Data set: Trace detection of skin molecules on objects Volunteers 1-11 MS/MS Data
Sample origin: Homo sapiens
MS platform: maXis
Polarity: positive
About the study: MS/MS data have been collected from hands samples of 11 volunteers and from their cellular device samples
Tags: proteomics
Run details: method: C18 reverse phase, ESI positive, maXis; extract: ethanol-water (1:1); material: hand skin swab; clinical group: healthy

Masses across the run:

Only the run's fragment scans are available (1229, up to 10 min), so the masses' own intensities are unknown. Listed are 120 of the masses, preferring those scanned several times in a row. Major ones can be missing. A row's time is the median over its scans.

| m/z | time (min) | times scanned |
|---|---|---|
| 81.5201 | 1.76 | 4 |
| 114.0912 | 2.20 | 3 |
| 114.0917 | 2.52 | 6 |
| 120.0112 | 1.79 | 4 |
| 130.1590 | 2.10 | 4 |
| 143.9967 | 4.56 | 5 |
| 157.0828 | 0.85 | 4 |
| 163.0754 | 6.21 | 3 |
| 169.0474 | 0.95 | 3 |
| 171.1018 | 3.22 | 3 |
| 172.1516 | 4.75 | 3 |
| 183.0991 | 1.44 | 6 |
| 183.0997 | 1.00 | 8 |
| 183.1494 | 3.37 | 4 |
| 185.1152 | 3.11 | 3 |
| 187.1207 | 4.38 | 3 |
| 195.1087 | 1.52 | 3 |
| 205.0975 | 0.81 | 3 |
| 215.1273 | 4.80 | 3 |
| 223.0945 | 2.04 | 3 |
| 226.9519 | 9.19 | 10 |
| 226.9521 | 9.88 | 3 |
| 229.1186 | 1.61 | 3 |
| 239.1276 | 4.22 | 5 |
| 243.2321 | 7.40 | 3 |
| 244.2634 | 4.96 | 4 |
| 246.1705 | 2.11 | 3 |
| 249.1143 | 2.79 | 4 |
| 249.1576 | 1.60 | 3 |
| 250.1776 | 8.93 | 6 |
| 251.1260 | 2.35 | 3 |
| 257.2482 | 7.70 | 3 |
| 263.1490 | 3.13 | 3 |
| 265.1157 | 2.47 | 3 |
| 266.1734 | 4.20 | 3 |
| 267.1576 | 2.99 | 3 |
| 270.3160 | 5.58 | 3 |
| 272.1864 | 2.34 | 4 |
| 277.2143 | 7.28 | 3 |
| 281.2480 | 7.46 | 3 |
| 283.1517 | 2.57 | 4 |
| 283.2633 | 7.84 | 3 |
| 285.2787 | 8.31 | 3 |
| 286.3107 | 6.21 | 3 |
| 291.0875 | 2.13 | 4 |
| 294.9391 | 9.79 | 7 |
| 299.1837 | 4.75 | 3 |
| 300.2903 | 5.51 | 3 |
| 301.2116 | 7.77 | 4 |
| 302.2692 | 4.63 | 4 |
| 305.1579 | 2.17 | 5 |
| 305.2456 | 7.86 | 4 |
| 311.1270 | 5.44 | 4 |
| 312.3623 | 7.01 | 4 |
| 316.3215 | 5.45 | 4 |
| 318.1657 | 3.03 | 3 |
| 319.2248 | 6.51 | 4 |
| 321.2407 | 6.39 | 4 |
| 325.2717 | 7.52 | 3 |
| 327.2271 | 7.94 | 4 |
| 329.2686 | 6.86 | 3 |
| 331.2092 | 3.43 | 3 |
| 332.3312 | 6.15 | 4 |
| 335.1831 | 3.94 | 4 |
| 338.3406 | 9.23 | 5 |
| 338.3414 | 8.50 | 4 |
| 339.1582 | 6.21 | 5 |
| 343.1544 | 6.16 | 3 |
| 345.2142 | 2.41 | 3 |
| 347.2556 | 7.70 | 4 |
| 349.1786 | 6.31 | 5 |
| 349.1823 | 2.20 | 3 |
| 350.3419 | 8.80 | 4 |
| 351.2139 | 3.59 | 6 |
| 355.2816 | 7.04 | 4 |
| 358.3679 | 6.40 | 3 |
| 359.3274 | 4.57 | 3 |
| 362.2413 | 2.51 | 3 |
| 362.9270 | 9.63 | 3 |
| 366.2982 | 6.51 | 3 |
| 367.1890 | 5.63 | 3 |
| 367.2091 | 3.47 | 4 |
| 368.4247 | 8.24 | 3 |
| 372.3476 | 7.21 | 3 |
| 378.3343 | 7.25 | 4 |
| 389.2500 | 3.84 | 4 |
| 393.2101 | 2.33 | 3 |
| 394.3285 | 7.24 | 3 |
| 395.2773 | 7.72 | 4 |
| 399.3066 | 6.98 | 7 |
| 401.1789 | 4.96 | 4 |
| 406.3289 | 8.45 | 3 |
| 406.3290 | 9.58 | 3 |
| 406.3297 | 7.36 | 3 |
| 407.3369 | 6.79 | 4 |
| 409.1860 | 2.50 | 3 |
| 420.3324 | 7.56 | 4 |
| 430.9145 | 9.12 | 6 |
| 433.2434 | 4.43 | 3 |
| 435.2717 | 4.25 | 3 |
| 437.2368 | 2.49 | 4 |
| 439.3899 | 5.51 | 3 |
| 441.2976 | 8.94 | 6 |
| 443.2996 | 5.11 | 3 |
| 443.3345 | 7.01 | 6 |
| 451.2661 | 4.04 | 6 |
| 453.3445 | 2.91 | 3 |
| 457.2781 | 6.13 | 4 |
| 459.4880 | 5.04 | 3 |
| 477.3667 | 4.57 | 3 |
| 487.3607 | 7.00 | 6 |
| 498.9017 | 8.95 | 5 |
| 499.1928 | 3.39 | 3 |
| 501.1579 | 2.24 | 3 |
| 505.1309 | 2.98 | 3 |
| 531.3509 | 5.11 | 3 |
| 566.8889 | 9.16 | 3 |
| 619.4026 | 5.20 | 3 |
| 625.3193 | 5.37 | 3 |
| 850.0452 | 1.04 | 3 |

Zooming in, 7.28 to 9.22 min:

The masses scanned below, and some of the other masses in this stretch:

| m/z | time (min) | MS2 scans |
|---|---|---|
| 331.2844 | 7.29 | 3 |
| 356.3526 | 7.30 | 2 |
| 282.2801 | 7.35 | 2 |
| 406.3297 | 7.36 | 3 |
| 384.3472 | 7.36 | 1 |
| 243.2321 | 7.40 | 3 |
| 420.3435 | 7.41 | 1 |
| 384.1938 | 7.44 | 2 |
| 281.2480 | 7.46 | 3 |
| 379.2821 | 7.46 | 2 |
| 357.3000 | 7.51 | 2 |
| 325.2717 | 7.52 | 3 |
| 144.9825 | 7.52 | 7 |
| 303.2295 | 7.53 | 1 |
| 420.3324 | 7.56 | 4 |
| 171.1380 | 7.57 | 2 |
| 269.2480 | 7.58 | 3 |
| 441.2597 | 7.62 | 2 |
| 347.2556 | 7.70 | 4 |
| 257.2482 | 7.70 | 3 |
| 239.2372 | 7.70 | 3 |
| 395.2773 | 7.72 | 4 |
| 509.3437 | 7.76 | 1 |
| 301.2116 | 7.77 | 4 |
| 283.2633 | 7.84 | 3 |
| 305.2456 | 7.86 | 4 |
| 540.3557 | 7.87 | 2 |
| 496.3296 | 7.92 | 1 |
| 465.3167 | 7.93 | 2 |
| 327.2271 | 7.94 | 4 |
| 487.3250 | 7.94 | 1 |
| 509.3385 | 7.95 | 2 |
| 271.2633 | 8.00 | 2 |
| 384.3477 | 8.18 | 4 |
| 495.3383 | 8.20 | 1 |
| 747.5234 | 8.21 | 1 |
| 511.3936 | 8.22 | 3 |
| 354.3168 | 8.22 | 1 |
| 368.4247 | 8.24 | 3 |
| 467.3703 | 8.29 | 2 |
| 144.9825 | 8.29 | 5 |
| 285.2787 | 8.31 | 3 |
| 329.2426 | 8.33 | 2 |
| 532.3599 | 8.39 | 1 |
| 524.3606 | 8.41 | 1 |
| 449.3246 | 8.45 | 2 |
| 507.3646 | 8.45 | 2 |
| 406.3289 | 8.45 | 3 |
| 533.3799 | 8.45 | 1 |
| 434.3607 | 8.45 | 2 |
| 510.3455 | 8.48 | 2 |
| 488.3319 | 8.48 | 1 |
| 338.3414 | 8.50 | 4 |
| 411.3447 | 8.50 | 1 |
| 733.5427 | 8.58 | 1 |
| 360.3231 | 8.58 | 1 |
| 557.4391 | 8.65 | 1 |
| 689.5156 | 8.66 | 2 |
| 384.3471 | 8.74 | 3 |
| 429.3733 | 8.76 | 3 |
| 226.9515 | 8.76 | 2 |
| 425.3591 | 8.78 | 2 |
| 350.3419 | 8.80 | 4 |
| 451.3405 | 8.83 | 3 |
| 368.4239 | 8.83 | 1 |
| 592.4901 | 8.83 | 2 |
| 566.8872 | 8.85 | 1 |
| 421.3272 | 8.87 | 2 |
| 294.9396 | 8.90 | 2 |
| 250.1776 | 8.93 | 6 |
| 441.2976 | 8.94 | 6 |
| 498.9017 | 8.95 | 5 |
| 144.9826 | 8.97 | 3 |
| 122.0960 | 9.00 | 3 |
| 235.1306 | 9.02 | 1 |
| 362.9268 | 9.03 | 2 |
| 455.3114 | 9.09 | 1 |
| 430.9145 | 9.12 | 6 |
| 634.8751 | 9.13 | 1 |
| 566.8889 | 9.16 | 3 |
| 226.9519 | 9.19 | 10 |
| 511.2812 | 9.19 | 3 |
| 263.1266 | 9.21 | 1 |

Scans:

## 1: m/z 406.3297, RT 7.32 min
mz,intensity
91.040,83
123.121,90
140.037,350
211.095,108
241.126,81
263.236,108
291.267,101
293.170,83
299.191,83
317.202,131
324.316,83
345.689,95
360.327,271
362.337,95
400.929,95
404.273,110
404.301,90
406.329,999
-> Best ion formula, uncertain: C23H45NNaO3+. Another ion of the same compound would help confirm this.

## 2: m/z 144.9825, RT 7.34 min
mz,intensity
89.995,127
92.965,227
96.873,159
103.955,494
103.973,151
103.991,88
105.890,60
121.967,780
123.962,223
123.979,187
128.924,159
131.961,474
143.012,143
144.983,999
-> Reads as iron adduct ion (FeC3H7NO2+). A better scan would help confirm this.

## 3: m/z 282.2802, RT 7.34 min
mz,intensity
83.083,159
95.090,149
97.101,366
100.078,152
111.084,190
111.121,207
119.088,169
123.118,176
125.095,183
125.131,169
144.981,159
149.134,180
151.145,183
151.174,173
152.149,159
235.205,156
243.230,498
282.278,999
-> Best ion formula, uncertain: C18H36NO+. Some main peaks are unassigned, so the spectrum may be mixed.

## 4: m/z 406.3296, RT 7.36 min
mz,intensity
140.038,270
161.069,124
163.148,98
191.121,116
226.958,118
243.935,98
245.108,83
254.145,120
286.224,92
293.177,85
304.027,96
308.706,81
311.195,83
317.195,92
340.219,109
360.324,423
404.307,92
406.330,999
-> Best ion formula, uncertain: C23H45NNaO3+. Another ion of the same compound would help confirm this.

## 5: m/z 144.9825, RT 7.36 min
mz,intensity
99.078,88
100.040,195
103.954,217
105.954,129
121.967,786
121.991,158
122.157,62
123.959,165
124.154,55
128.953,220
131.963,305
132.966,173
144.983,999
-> Reads as iron adduct ion (FeC3H7NO2+).

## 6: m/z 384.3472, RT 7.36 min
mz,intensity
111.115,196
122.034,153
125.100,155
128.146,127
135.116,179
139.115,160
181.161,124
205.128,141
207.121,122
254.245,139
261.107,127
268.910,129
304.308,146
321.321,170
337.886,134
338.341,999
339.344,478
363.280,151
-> By mass alone: 135.116 C10H15+. No confident formula. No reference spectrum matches.

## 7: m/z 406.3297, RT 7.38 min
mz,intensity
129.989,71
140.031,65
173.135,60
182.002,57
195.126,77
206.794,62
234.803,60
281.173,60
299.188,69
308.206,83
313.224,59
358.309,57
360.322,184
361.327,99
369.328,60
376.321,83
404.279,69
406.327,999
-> Best ion formula, uncertain: C23H45NNaO3+. Another ion of the same compound would help confirm this.

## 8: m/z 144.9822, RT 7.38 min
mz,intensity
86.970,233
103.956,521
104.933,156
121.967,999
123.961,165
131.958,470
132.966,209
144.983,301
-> Reads as inorganic or metal-containing ion.

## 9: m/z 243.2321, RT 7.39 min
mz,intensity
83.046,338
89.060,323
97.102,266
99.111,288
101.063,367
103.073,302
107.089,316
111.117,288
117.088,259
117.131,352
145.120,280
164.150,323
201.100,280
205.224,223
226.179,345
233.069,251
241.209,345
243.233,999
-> Best ion formula, uncertain: C15H31O2+. A better scan would help confirm this. Some main peaks are unassigned, so the spectrum may be mixed.

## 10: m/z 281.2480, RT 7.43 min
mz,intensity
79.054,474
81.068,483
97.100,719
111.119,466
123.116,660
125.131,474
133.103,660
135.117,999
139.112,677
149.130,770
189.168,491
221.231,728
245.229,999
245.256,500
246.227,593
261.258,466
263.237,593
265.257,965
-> Best ion formula, uncertain: C18H33O2+. Some main peaks are unassigned, so the spectrum may be mixed.

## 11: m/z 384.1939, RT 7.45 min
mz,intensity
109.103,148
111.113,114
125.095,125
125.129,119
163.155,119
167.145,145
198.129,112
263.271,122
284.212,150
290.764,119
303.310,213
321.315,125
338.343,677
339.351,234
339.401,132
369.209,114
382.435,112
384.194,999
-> Best ion formula, uncertain: C24H27NNaO2+. Another ion of the same compound would help confirm this. Some main peaks are unassigned, so the spectrum may be mixed.

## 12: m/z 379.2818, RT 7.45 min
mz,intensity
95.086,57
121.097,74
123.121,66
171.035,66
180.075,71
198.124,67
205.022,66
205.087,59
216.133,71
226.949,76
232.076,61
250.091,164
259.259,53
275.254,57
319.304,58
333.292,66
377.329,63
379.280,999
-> By mass alone: 121.097 C4H13N2O2+, 95.086 C7H11+. No confident formula. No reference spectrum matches.

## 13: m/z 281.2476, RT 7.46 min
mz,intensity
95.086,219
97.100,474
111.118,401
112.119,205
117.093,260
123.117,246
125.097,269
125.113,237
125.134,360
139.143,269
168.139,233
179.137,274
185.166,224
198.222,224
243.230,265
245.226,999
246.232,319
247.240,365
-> The ion is C18H33O2+. A better scan would help confirm this.

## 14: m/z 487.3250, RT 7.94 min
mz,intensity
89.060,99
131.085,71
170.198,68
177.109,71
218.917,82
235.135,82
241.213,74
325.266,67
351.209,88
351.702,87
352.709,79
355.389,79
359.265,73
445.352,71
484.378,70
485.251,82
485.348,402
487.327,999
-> Losses from the precursor: C6H10O5 to 325.266. By mass alone: 131.085 C10H11+, 89.060 C4H9O2+. No confident formula. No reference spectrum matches.

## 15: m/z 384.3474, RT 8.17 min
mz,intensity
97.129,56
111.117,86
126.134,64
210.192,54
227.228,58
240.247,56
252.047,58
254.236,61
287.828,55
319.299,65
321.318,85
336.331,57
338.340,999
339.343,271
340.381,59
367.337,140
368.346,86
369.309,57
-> Ion C23H46NO3+, likely [M+H]+ of C23H45NO3; structure open. A better scan would help confirm this.
Fragment ions: 111.117 C8H15+; 319.299 C22H39O+; 338.340 C22H44NO+

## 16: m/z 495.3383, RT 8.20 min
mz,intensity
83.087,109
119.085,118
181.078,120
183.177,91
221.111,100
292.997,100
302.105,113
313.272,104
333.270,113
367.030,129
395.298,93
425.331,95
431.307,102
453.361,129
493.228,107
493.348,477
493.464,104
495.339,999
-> By mass alone: 119.085 C9H11+. No confident formula. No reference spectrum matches.

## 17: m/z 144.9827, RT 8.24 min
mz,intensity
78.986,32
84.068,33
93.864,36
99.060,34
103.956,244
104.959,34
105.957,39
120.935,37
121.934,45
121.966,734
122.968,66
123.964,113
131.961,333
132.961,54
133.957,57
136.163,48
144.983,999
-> Reads as inorganic or metal-containing ion.

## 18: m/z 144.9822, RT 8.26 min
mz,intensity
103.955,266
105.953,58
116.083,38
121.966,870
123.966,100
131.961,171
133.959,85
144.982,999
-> Reads as inorganic or metal-containing ion.

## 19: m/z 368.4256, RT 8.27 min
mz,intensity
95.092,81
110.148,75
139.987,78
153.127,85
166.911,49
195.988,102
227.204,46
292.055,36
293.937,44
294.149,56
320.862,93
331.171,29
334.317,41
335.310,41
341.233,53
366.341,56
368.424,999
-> Best ion formula, uncertain: C25H54N+. A better scan would help confirm this.

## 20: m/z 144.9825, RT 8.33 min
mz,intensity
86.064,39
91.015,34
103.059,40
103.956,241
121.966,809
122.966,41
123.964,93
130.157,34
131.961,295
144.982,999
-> Reads as iron adduct ion (FeC3H7NO2+).

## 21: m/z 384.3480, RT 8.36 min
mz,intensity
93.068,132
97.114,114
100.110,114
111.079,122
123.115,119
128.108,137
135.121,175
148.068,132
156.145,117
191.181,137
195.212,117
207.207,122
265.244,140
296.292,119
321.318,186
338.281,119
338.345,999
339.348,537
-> Best ion formula, uncertain: C23H46NO3+. A better scan would help confirm this.

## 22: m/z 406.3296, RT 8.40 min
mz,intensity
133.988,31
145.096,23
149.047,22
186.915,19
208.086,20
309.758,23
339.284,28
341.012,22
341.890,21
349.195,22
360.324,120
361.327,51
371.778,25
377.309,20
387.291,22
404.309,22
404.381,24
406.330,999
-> Best ion formula, uncertain: C23H45NNaO3+. Another ion of the same compound would help confirm this.

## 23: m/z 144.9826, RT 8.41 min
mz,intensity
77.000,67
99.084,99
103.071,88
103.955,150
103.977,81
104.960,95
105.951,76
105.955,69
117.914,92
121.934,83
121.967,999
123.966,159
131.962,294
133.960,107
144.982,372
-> Reads as inorganic or metal-containing ion.

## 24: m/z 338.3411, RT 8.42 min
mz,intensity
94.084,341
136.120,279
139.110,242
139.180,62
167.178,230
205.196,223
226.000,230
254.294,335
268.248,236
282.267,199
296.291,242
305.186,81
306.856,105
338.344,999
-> Losses from the precursor: C3H6 to 296.291. By mass alone: 167.178 C12H23+. No confident formula. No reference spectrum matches.

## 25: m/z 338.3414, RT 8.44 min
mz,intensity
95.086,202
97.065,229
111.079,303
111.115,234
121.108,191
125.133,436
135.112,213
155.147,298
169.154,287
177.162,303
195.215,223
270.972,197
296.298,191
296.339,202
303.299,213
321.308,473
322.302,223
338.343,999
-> By mass alone: 135.112 C5H15N2O2+, 125.133 C9H17+, 95.086 C7H11+. No confident formula. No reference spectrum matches.

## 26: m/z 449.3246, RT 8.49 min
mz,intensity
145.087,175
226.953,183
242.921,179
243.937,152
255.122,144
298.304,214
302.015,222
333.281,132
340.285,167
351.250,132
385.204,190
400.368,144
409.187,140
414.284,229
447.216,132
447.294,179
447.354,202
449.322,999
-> Losses from the precursor: H2O + NH3 to 414.284. By mass alone: 145.087 C7H13O3+. No confident formula. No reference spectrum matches.

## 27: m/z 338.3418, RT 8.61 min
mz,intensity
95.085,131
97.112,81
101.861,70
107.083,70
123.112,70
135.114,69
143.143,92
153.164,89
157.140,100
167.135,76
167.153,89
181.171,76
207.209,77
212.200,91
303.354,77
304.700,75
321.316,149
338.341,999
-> The ion is C22H44NO+. A better scan would help confirm this.

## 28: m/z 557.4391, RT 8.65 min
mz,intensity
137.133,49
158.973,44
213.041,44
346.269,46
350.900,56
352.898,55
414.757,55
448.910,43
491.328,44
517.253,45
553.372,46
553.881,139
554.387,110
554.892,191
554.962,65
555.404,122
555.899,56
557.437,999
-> By mass alone: 137.133 C10H17+. No confident formula. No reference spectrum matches.

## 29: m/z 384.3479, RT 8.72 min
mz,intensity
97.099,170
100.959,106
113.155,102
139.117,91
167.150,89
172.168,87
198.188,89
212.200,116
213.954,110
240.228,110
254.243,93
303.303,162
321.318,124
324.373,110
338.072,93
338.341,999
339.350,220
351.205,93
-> The ion is C23H46NO3+. A better scan would help confirm this.
Fragment ions: 212.200 C13H26NO+; 303.303 C22H39+; 338.341 C22H44NO+

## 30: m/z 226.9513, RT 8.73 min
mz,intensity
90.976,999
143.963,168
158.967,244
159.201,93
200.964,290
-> Reads as salt cluster ion. A better scan would help confirm this.

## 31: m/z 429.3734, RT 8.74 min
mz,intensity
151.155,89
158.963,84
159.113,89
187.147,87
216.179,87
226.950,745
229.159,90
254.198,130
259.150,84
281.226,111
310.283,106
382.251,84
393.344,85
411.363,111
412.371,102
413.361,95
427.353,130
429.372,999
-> No confident formula. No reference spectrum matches.

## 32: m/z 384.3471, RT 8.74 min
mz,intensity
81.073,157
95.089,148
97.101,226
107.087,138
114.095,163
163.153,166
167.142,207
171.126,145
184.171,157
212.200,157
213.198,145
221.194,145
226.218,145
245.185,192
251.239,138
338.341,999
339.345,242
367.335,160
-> By mass alone: 97.101 C7H13+. No confident formula. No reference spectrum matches.

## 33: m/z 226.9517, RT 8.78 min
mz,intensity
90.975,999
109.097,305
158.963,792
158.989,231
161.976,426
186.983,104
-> Reads as salt cluster ion. A better scan would help confirm this.

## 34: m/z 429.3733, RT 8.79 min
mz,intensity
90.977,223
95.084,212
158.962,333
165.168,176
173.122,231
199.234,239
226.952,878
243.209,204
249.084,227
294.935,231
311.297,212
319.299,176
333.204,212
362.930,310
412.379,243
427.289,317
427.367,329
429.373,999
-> No confident formula. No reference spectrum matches.

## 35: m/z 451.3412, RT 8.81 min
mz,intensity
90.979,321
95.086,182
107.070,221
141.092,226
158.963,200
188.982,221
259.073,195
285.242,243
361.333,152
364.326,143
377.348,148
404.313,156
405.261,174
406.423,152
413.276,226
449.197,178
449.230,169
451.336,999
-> By mass alone: 107.070 C4H11O3+, 95.086 C7H11+. No confident formula. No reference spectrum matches.

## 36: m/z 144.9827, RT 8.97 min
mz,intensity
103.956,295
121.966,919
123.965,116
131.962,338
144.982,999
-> Reads as inorganic or metal-containing ion.

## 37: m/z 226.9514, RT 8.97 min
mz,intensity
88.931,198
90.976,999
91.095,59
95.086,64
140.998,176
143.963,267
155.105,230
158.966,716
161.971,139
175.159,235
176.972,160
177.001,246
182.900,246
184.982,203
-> Reads as salt cluster ion. A better scan would help confirm this.

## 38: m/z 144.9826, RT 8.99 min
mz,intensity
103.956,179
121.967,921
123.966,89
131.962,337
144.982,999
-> Reads as inorganic or metal-containing ion.

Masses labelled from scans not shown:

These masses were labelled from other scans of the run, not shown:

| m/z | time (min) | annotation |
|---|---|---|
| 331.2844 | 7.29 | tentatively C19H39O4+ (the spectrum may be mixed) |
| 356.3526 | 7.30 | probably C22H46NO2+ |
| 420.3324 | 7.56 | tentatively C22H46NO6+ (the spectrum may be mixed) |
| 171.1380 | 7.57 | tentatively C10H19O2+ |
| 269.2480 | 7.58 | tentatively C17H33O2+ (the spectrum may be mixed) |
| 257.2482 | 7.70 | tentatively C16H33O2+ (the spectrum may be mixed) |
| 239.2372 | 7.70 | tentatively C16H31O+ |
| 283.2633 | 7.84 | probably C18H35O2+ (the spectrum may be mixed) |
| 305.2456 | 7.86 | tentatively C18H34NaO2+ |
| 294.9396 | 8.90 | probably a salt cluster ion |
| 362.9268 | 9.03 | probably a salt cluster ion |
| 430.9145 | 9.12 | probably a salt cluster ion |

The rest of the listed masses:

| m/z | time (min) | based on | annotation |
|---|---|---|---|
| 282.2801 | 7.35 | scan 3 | tentatively C18H36NO+ (the spectrum may be mixed) |
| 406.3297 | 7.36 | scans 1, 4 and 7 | tentatively C23H45NNaO3+ |
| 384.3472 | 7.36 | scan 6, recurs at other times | not assigned (perhaps background, or a peak's tail) |
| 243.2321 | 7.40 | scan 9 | tentatively C15H31O2+ (the spectrum may be mixed) |
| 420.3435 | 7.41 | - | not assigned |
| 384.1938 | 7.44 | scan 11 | tentatively C24H27NNaO2+ (the spectrum may be mixed) |
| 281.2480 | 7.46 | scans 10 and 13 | tentatively C18H33O2+ (the spectrum may be mixed) |
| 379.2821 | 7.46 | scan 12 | not assigned |
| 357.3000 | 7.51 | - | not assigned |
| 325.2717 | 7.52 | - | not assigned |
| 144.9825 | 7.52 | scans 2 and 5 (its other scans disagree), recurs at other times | probably an iron adduct ion (perhaps background, or a peak's tail) |
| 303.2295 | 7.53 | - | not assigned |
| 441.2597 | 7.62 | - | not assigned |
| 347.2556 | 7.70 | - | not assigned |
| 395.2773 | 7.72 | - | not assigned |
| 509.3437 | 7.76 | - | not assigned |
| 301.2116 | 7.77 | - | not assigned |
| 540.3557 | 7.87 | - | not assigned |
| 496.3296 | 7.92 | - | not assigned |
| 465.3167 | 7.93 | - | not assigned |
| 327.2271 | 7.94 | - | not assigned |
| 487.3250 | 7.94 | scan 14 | not assigned |
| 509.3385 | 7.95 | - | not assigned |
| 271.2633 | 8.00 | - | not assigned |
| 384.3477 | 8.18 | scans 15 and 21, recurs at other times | probably C23H45NO3 [M+H]+ (perhaps background, or a peak's tail) |
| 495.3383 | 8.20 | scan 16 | not assigned |
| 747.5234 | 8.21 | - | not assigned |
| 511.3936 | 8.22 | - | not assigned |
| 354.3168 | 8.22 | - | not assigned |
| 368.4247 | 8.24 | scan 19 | tentatively C25H54N+ |
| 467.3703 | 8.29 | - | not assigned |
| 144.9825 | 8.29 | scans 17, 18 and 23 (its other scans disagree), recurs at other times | probably an inorganic or metal-containing ion (perhaps background, or a peak's tail) |
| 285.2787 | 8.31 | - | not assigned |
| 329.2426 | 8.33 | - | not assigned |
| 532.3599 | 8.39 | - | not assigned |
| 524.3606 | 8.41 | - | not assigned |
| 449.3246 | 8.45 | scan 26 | not assigned |
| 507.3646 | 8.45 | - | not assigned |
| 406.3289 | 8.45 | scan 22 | tentatively C23H45NNaO3+ |
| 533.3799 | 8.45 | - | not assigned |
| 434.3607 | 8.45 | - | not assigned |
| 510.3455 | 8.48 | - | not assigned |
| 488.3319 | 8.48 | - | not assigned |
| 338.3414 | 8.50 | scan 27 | probably C22H44NO+ |
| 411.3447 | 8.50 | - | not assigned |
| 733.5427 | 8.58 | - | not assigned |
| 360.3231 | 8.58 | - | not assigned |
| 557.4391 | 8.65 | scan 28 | not assigned |
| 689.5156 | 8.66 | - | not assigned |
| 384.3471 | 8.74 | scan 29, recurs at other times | probably C23H46NO3+ (perhaps background, or a peak's tail) |
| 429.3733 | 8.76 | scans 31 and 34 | not assigned |
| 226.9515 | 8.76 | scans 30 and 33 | probably a salt cluster ion |
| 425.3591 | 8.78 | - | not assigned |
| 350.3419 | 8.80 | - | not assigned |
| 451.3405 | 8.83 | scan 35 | not assigned |
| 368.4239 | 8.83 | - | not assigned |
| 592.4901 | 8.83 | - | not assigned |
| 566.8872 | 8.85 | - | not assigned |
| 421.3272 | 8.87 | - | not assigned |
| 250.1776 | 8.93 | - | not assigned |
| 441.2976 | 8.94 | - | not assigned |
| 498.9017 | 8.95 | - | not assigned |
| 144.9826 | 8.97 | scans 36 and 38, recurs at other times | probably an inorganic or metal-containing ion (perhaps background, or a peak's tail) |
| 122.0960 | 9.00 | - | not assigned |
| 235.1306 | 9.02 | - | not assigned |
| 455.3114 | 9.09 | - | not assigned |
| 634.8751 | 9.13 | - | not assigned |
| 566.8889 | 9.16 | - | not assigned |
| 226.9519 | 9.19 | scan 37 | probably a salt cluster ion |
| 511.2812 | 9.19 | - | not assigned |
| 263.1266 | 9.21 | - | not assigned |